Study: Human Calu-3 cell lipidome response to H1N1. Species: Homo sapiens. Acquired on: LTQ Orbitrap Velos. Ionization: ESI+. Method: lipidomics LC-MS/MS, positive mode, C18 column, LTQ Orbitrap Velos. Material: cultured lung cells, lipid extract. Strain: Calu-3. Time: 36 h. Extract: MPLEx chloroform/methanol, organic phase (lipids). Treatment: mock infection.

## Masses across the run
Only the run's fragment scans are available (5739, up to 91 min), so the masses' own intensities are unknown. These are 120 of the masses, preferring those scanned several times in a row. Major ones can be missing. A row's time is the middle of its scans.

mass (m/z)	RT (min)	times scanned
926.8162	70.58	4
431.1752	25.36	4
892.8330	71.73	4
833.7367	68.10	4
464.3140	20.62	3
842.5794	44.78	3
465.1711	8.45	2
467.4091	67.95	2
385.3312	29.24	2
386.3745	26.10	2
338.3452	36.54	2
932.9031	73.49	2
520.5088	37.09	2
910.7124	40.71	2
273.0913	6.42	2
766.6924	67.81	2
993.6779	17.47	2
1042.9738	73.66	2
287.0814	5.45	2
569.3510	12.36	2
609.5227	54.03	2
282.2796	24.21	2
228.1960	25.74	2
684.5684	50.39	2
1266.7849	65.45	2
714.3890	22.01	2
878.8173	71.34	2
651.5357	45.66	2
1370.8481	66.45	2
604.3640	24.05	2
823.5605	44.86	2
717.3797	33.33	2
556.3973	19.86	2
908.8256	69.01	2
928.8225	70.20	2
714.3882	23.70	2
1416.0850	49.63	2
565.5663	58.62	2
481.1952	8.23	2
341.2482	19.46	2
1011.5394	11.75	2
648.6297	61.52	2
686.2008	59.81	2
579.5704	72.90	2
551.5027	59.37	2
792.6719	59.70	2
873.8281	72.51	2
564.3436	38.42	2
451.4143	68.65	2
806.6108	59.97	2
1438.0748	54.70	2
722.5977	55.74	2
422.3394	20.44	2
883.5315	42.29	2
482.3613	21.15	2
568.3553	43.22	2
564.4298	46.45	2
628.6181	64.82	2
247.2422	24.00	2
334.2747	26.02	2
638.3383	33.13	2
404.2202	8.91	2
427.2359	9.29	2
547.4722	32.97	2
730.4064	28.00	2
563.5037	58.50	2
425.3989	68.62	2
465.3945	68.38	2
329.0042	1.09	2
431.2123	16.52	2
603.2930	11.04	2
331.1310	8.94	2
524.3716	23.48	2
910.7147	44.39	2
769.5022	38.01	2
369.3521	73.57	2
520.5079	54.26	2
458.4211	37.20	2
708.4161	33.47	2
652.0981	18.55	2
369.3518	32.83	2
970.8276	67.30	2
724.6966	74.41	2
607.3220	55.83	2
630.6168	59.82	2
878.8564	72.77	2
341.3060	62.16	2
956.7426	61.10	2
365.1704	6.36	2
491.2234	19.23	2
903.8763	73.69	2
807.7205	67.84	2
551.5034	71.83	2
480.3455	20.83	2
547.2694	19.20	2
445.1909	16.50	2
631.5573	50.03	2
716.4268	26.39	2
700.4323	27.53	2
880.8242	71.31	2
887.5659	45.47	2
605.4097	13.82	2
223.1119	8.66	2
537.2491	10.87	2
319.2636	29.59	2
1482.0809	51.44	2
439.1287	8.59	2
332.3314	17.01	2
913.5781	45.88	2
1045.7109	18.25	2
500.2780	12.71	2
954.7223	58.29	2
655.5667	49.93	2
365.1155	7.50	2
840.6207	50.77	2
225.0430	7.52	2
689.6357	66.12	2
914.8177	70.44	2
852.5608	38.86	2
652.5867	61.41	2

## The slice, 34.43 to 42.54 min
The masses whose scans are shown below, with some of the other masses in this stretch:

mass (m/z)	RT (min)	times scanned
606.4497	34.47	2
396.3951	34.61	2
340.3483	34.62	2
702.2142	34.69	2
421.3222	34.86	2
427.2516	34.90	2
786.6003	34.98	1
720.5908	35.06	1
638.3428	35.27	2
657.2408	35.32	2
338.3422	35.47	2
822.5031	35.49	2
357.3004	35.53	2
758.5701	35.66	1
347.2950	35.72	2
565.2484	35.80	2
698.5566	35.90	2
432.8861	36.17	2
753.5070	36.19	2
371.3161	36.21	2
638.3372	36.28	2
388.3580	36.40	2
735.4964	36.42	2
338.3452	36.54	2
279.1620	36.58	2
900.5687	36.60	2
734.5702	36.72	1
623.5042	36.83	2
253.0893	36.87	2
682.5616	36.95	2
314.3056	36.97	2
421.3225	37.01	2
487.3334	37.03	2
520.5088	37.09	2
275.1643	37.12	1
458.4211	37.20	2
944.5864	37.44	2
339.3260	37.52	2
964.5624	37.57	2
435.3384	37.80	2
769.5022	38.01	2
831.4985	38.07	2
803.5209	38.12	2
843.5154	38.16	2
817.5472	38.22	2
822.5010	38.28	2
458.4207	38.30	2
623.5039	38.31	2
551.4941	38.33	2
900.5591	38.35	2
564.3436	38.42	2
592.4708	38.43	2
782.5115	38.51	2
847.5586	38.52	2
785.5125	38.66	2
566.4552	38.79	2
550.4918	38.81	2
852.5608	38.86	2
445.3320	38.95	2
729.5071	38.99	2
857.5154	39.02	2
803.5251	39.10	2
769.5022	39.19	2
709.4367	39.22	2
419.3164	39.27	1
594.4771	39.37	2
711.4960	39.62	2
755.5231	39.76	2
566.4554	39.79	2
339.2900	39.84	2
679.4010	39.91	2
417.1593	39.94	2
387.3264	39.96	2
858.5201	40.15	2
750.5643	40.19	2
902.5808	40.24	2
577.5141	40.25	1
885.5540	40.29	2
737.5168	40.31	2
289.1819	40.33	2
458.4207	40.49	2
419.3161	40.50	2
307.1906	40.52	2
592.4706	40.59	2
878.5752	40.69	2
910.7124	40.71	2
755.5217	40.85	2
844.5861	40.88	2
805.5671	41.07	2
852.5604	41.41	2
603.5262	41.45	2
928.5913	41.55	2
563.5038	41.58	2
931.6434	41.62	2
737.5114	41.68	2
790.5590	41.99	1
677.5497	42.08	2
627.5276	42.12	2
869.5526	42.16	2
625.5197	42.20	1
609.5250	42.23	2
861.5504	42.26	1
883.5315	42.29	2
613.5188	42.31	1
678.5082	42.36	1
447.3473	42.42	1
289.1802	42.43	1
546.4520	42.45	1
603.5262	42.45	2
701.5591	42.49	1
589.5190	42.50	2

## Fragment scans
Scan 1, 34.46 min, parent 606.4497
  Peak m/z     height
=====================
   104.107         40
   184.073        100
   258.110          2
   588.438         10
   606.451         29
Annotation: LPC 24:1, C32H64NO7P, [M+H]+; lysophosphatidylcholine by its class-specific fragments.
Peak assignments: 104.107 C5H14NO+ | 184.073 C5H15NO4P+ | 588.438 C32H63NO6P+ (H2O lost) | 606.451 C32H65NO7P+ (precursor)

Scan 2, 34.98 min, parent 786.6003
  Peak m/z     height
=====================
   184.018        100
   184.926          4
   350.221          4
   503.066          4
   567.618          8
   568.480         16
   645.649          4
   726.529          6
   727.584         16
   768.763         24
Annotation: Tentative composition C44H85NO8P+. Much of the strong signal is not assigned to this ion.

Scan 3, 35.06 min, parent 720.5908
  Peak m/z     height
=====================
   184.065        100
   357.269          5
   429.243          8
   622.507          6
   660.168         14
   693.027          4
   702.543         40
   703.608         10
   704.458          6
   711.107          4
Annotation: Tentative composition C40H83NO7P+.

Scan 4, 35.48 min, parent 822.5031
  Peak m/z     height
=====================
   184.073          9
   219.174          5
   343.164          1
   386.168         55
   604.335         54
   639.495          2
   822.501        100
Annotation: Tentative composition C48H69N3NaO7+.
Peak assignments: 219.174 C15H23O+ | 386.168 C18H25N3NaO5+ | 604.335 C33H47N3NaO6+ | 822.501 C48H69N3NaO7+ (precursor)
Chance of each structure for C48H69N3O7 [M+Na]+: 0.06 CC(C)(C)c1cc(Cn2c(=O)n(Cc3cc(C(C)(C)C)c(O)c(C(C)(C)C)c3)c(=O)n(Cc3cc(C(C)(C)C)c(O)c(C(C)(C)CO)c3)c2=O)cc(C(C)(C)C)c1O (in silico) | 0.05 CC(C)(C)c1cc(Cn2c(=O)n(Cc3cc(C(C)(C)C)c(O)c(C(C)(C)C)c3)c(=O)n(Cc3cc(C(C)(C)C)c(O)c(C(C)(C)C)c3O)c2=O)cc(C(C)(C)C)c1O (in silico) | 0.04 CC(C)(C)c1cc(Cn2c(=O)n(Cc3cc(C(C)(C)C)c(O)c(C(C)(C)C)c3)c(=O)n(C(O)c3cc(C(C)(C)C)c(O)c(C(C)(C)C)c3)c2=O)cc(C(C)(C)C)c1O (in silico) | 0.85 other

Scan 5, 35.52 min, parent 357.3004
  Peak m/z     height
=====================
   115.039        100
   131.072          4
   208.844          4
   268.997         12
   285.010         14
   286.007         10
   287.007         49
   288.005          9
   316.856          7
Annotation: Ion C21H41O4+, likely [M+H]+ of C21H40O4; structure open.
Peak assignments: 115.039 C5H7O3+

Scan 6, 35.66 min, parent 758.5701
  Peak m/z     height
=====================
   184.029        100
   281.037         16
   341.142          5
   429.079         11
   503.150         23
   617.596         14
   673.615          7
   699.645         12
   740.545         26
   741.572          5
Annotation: Tentative composition C42H81NO8P+.

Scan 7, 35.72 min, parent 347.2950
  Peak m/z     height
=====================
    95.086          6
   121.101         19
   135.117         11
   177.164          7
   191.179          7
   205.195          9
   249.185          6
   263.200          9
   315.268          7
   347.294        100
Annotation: Tentatively the lipid FA 22:4 methyl ester (C23H38O2, [M+H]+).
Peak assignments: 95.086 C7H11+ | 121.101 C9H13+ | 135.117 C10H15+ | 177.164 C13H21+ (C10H18O2 lost) | 191.179 C14H23+ (C9H16O2 lost) | 205.195 C15H25+ (C8H14O2 lost) | 249.185 C16H25O2+ (C7H14 lost) | 263.200 C17H27O2+ (C6H12 lost) | 315.268 C22H35O+ (CH4O lost) | 347.294 C23H39O2+ (precursor)

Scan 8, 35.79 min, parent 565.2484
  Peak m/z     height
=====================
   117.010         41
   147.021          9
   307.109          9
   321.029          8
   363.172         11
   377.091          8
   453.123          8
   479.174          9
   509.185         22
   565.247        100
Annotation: Precursor loses C4H8 to 509.185.

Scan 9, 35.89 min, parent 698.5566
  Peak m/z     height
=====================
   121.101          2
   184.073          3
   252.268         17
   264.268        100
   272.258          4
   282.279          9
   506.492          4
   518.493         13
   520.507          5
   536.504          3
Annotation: Fragments are those of a hexosylceramide. Mass fits HexCer 18:1;O2/16:1, C40H75NO8, as [M+H]+.
Peak assignments: 252.268 C17H34N+ | 264.268 C18H34N+ | 282.279 C18H36NO+ | 506.492 C33H64NO2+ (C7H12O6 lost) | 518.493 C34H64NO2+ (C6H12O6 lost) | 520.507 C34H66NO2+ (C6H10O6 lost)

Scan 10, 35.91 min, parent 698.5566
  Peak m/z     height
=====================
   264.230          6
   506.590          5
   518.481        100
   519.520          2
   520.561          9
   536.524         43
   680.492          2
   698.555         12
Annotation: Ion formula C40H76NO8+; adduct and structure open. A better scan would help confirm this.

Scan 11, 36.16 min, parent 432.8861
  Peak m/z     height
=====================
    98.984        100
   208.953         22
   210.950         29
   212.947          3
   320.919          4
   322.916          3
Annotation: Likely inorganic or metal-containing ion.

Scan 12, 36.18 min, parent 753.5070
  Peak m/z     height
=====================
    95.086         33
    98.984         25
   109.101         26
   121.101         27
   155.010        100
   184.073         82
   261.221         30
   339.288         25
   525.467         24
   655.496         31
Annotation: Tentative formulas, best first: C42H74O9P+ 0.55. Top candidate: [M+H]+ of C42H73O9P. Under C42H74O9P+: fragments: 655.496 C41H67O6+, 525.467 C36H61O2+, 339.288 C21H39O3+, 261.221 C18H29O+, 155.010 C3H8O5P+, 121.101 C9H13+, 109.101 C8H13+, 98.984 H4O4P+, 95.086 C7H11+.

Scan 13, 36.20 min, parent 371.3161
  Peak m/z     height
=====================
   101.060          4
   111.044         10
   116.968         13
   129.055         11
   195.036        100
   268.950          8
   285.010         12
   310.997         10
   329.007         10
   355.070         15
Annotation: Tentative composition C22H43O4+. Much of the strong signal is not assigned to this ion.

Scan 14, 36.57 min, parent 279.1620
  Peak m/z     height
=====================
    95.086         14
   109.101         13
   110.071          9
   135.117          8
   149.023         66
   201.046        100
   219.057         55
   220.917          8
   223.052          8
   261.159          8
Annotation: Low-mass fragments fit 135.117 C10H15+, 110.071 C5H8N3+, 109.101 C8H13+, 95.086 C7H11+.

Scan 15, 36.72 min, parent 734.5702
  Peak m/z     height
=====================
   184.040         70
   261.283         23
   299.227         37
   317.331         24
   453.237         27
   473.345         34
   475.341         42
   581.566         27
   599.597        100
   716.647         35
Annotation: Probably PE 35:0, C40H80NO8P, as [M+H]+.

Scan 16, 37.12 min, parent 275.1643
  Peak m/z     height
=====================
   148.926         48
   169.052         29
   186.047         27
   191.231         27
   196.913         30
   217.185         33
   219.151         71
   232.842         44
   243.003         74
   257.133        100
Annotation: Tentative composition C17H23O3+. Another ion of the same compound would help confirm this. Much of the strong signal is not assigned to this ion.

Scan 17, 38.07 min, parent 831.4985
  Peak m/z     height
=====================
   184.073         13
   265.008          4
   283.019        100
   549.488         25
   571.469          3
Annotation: Ion C41H77NaO13P+, likely [M+Na]+ of C41H77O13P; structure open.
Peak assignments: 283.019 C6H13NaO9P+

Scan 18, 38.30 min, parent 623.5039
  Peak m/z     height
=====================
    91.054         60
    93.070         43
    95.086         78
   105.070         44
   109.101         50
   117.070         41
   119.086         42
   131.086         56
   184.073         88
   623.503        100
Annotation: Level 4: C41H67O4+.
Peak assignments: 91.054 C7H7+ | 93.070 C7H9+ | 95.086 C7H11+ | 105.070 C8H9+ | 109.101 C8H13+ | 117.070 C9H9+ | 119.086 C9H11+ | 131.086 C10H11+ | 623.503 C41H67O4+ (precursor)

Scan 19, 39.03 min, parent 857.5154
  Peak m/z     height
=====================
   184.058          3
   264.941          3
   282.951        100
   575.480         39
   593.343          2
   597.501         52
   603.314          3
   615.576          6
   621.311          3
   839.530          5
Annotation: Ion formula C43H79NaO13P+; adduct and structure open. A better scan would help confirm this.

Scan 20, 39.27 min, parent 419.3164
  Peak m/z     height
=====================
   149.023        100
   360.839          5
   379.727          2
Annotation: Ion C26H43O4+, likely [M+H]+ of C26H42O4; structure open.
Peak assignments: 149.023 C8H5O3+

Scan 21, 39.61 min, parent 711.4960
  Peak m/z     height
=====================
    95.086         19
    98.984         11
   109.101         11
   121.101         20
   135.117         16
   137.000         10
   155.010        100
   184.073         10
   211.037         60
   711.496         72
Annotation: Tentative formulas, best first: C40H72O8P+ 0.70. Top candidate: [M+H]+ of C40H71O8P. Under C40H72O8P+: fragments: 211.037 C6H12O6P+, 155.010 C3H8O5P+, 137.000 C3H6O4P+, 135.117 C10H15+, 121.101 C9H13+, 109.101 C8H13+, 98.984 H4O4P+, 95.086 C7H11+.

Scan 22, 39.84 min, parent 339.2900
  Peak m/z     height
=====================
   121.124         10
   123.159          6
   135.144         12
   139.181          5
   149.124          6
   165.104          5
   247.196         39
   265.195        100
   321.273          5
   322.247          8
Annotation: Ion formula C21H39O3+; adduct and structure open. A better scan would help confirm this.

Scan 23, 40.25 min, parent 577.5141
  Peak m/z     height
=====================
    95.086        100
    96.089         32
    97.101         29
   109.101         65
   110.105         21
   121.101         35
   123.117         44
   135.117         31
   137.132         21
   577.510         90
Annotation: Low-mass fragments fit 137.132 C10H17+, 135.117 C10H15+, 123.117 C9H15+, 121.101 C9H13+, 109.101 C8H13+, 97.101 C7H13+, 95.086 C7H11+.

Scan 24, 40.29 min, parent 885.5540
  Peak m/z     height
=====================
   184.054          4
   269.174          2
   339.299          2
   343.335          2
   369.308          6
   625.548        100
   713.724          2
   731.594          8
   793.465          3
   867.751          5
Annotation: Tentatively the lipid PI 38:5 (C47H81O13P, [M+H]+). A better scan would help confirm this.

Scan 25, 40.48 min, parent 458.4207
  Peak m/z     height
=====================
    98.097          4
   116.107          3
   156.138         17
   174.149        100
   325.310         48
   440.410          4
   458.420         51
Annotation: Ion formula C27H56NO4+; adduct and structure open.
Peak assignments: 98.097 C6H12N+ | 156.138 C9H18NO+ | 174.149 C9H20NO2+ | 325.310 C21H41O2+ (C6H15NO2 lost) | 440.410 C27H54NO3+ (H2O lost) | 458.420 C27H56NO4+ (precursor)

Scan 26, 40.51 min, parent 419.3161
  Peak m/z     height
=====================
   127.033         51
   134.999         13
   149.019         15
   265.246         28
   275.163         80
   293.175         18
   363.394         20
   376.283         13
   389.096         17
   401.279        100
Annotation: Tentative composition C26H43O4+.

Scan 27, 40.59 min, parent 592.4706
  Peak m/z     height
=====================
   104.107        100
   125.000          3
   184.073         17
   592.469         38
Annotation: Lipid LPC O-24:1 (C32H66NO6P, [M+H]+); chains and positions are not fixed.
Peak assignments: 104.107 C5H14NO+ | 184.073 C5H15NO4P+ | 592.469 C32H67NO6P+ (precursor)

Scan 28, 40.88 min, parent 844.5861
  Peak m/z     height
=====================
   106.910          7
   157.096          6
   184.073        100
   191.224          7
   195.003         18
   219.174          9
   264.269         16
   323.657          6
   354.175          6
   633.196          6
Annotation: Level 4: C49H83NO8P+.
Peak assignments: 184.073 C5H15NO4P+ | 219.174 C15H23O+ | 264.269 C18H34N+

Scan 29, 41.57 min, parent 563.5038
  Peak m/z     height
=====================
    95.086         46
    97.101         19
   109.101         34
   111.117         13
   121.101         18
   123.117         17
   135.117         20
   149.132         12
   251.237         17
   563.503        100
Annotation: Ion formula C36H67O4+; adduct and structure open. Class: Glycerolipids.
Peak assignments: 95.086 C7H11+ | 97.101 C7H13+ | 109.101 C8H13+ | 111.117 C8H15+ | 121.101 C9H13+ | 123.117 C9H15+ | 135.117 C10H15+ | 149.132 C11H17+ | 251.237 C17H31O+ | 563.503 C36H67O4+ (precursor)

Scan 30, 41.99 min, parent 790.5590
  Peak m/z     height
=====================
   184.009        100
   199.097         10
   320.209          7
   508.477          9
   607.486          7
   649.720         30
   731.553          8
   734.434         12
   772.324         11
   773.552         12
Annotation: Tentative composition C42H81NO10P+. A better scan would help confirm this.

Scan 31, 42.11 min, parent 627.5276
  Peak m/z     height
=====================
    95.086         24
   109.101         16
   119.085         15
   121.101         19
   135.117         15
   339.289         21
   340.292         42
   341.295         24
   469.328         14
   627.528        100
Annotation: Low-mass fragments fit 135.117 C10H15+, 121.101 C9H13+, 119.085 C9H11+, 109.101 C8H13+, 95.086 C7H11+.

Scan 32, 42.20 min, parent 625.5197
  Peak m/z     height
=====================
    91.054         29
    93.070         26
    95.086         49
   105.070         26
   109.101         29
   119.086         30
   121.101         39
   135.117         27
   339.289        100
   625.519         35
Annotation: Ion C41H69O4+, likely [M+H-H2O]+ of C41H70O5; structure open.
Peak assignments: 91.054 C7H7+ | 93.070 C7H9+ | 95.086 C7H11+ | 105.070 C8H9+ | 109.101 C8H13+ | 119.086 C9H11+ | 121.101 C9H13+ | 135.117 C10H15+ | 339.289 C21H39O3+ | 625.519 C41H69O4+ (precursor)

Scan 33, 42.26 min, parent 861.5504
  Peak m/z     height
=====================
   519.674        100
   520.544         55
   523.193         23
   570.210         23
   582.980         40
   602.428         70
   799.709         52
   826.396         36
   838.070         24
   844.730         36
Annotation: Ion formula C45H82O13P+; adduct and structure open. Another ion of the same compound would help confirm this. Much of the strong signal is not assigned to this ion.

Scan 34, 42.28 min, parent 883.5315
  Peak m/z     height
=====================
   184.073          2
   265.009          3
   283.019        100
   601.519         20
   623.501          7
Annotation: Ion C45H81NaO13P+, likely [M+Na]+ of C45H81O13P; structure open.
Peak assignments: 283.019 C6H13NaO9P+

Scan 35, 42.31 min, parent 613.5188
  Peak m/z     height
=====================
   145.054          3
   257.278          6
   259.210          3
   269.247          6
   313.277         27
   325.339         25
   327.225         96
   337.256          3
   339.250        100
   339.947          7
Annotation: Ion formula C40H69O4+; adduct and structure open. A better scan would help confirm this. Much of the strong signal is not assigned to this ion.

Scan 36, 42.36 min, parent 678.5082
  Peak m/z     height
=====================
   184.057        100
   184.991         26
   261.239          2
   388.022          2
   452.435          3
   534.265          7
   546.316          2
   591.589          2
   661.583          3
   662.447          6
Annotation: Tentative composition C36H73NO8P+. A better scan would help confirm this.

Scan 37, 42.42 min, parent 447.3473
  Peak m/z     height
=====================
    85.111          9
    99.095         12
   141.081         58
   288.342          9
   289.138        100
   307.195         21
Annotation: Tentative composition C28H47O4+. Much of the strong signal is not assigned to this ion.

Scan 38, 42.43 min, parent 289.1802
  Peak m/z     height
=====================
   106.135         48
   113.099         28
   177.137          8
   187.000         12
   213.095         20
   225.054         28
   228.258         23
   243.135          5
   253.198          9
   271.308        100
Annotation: Tentative composition C18H25O3+. Another ion of the same compound would help confirm this. Much of the strong signal is not assigned to this ion.

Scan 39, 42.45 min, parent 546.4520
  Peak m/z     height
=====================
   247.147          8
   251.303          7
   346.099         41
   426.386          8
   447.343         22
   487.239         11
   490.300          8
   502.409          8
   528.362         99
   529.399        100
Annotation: Tentative composition C34H60NO4+. Much of the strong signal is not assigned to this ion.

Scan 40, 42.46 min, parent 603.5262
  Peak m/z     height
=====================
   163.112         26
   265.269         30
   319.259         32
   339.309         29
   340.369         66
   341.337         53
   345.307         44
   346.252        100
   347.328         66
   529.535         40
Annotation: Tentative composition C39H69O4+. The selected precursor is its M+2 isotope peak.

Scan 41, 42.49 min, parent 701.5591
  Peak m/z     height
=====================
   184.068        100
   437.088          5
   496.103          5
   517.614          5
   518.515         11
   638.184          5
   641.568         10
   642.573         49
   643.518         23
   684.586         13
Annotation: Tentative composition C39H78N2O6P+.

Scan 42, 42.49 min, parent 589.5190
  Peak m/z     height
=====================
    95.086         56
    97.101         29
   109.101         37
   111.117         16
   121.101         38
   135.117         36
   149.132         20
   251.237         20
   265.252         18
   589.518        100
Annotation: Ion formula C38H69O4+; adduct and structure open.
Peak assignments: 95.086 C7H11+ | 97.101 C7H13+ | 109.101 C8H13+ | 111.117 C8H15+ | 121.101 C9H13+ | 135.117 C10H15+ | 149.132 C11H17+ | 251.237 C17H31O+ | 265.252 C18H33O+ | 589.518 C38H69O4+ (precursor)

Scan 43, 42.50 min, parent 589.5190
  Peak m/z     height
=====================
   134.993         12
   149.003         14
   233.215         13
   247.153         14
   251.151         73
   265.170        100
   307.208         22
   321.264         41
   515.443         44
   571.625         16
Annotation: Ion formula C38H69O4+; adduct and structure open. A better scan would help confirm this.

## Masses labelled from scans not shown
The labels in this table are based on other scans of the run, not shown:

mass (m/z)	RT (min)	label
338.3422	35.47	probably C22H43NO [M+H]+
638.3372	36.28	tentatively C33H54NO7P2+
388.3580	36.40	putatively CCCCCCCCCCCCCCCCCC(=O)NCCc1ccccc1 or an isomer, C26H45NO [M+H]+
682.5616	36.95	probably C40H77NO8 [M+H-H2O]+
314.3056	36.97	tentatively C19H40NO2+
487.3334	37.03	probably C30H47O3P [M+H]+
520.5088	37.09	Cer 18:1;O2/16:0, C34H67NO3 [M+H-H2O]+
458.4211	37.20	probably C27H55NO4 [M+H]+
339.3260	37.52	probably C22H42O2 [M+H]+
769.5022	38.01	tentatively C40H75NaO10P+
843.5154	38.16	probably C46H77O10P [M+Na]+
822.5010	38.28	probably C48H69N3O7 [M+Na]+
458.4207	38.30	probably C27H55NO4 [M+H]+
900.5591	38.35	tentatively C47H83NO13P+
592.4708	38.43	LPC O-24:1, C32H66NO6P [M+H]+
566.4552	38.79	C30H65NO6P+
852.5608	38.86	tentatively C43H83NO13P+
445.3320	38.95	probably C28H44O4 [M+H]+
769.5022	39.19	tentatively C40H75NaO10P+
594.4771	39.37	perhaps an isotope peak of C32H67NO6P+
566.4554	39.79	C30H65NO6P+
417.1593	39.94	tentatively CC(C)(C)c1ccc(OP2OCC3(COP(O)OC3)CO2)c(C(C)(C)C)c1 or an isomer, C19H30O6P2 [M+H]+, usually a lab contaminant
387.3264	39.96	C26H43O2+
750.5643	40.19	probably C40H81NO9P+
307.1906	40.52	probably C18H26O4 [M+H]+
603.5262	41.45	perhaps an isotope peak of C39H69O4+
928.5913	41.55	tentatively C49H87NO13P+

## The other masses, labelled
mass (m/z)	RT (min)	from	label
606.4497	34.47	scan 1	LPC 24:1, C32H64NO7P [M+H]+
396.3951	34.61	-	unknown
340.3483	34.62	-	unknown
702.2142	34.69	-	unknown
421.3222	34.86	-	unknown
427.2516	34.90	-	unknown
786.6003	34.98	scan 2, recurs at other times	tentatively C44H85NO8P+ (the spectrum may be mixed) (perhaps background, or a peak's tail)
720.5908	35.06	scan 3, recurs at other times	tentatively C40H83NO7P+ (perhaps background, or a peak's tail)
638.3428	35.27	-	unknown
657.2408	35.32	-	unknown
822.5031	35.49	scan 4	tentatively C48H69N3NaO7+
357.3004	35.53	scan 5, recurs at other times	probably C21H40O4 [M+H]+ (perhaps background, or a peak's tail)
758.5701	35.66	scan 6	tentatively C42H81NO8P+
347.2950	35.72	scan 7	tentatively FA 22:4 methyl ester, C23H38O2 [M+H]+
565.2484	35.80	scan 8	unknown
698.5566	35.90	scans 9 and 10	HexCer 18:1;O2/16:1, C40H75NO8 [M+H]+
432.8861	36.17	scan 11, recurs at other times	probably an inorganic or metal-containing ion (perhaps background, or a peak's tail)
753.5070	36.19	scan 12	unknown
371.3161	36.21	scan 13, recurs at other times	tentatively C22H43O4+ (the spectrum may be mixed) (perhaps background, or a peak's tail)
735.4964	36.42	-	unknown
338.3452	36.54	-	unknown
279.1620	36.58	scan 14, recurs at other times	unknown (perhaps background, or a peak's tail)
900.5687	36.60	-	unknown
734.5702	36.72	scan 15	likely PE 35:0, C40H80NO8P [M+H]+
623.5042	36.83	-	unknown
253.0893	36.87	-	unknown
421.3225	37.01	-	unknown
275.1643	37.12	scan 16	tentatively C17H23O3+ (the spectrum may be mixed)
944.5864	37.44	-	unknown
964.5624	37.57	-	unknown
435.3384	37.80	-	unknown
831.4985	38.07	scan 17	probably C41H77O13P [M+Na]+
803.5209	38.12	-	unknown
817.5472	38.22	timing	probably [M+NH4]+ of the molecule that gives 822.5010 (C48H69N3O7)
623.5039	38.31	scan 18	C41H67O4+
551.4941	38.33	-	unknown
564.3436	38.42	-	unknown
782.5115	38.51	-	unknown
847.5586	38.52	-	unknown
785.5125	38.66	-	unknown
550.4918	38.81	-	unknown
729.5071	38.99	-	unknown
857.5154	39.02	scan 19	probably C43H79NaO13P+
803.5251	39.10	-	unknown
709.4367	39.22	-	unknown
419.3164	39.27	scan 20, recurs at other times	probably C26H42O4 [M+H]+ (perhaps background, or a peak's tail)
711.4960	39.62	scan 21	unknown
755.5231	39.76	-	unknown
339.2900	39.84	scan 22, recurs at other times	probably C21H39O3+ (perhaps background, or a peak's tail)
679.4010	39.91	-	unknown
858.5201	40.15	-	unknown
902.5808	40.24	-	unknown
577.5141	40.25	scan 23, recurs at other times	unknown (perhaps background, or a peak's tail)
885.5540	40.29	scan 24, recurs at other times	tentatively PI 38:5, C47H81O13P [M+H]+ (perhaps background, or a peak's tail)
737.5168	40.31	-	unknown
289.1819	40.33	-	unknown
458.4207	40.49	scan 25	C27H56NO4+
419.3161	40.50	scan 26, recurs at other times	tentatively C26H43O4+ (perhaps background, or a peak's tail)
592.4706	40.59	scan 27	LPC O-24:1, C32H66NO6P [M+H]+
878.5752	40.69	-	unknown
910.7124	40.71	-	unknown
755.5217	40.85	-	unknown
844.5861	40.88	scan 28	C49H83NO8P+
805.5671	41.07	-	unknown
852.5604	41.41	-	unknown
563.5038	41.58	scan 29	C36H67O4+
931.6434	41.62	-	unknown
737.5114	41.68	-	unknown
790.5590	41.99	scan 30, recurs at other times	tentatively C42H81NO10P+ (perhaps background, or a peak's tail)
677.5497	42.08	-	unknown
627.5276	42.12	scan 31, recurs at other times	unknown (perhaps background, or a peak's tail)
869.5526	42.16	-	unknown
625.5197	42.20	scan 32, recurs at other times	probably C41H70O5 [M+H-H2O]+ (perhaps background, or a peak's tail)
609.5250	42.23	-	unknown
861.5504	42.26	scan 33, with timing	probably [M+H]+ of the molecule that gives 883.5315 (C45H81O13P)
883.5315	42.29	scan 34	probably C45H81O13P [M+Na]+
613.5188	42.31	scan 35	probably C40H69O4+ (the spectrum may be mixed)
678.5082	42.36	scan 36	tentatively C36H73NO8P+
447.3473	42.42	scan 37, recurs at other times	tentatively C28H47O4+ (the spectrum may be mixed) (perhaps background, or a peak's tail)
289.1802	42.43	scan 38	tentatively C18H25O3+ (the spectrum may be mixed)
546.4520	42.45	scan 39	tentatively C34H60NO4+ (the spectrum may be mixed)
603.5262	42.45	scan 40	perhaps an isotope peak of C39H69O4+
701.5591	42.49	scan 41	tentatively C39H78N2O6P+
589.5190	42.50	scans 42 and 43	C38H69O4+

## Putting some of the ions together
- At 38.28 min, 2 masses probably come from one molecule, C48H69N3O7: 822.5010 [M+Na]+ and 817.5472 [M+NH4]+.
- At 42.29 min, 2 masses probably come from one molecule, C45H81O13P: 883.5315 [M+Na]+ and 861.5504 [M+H]+.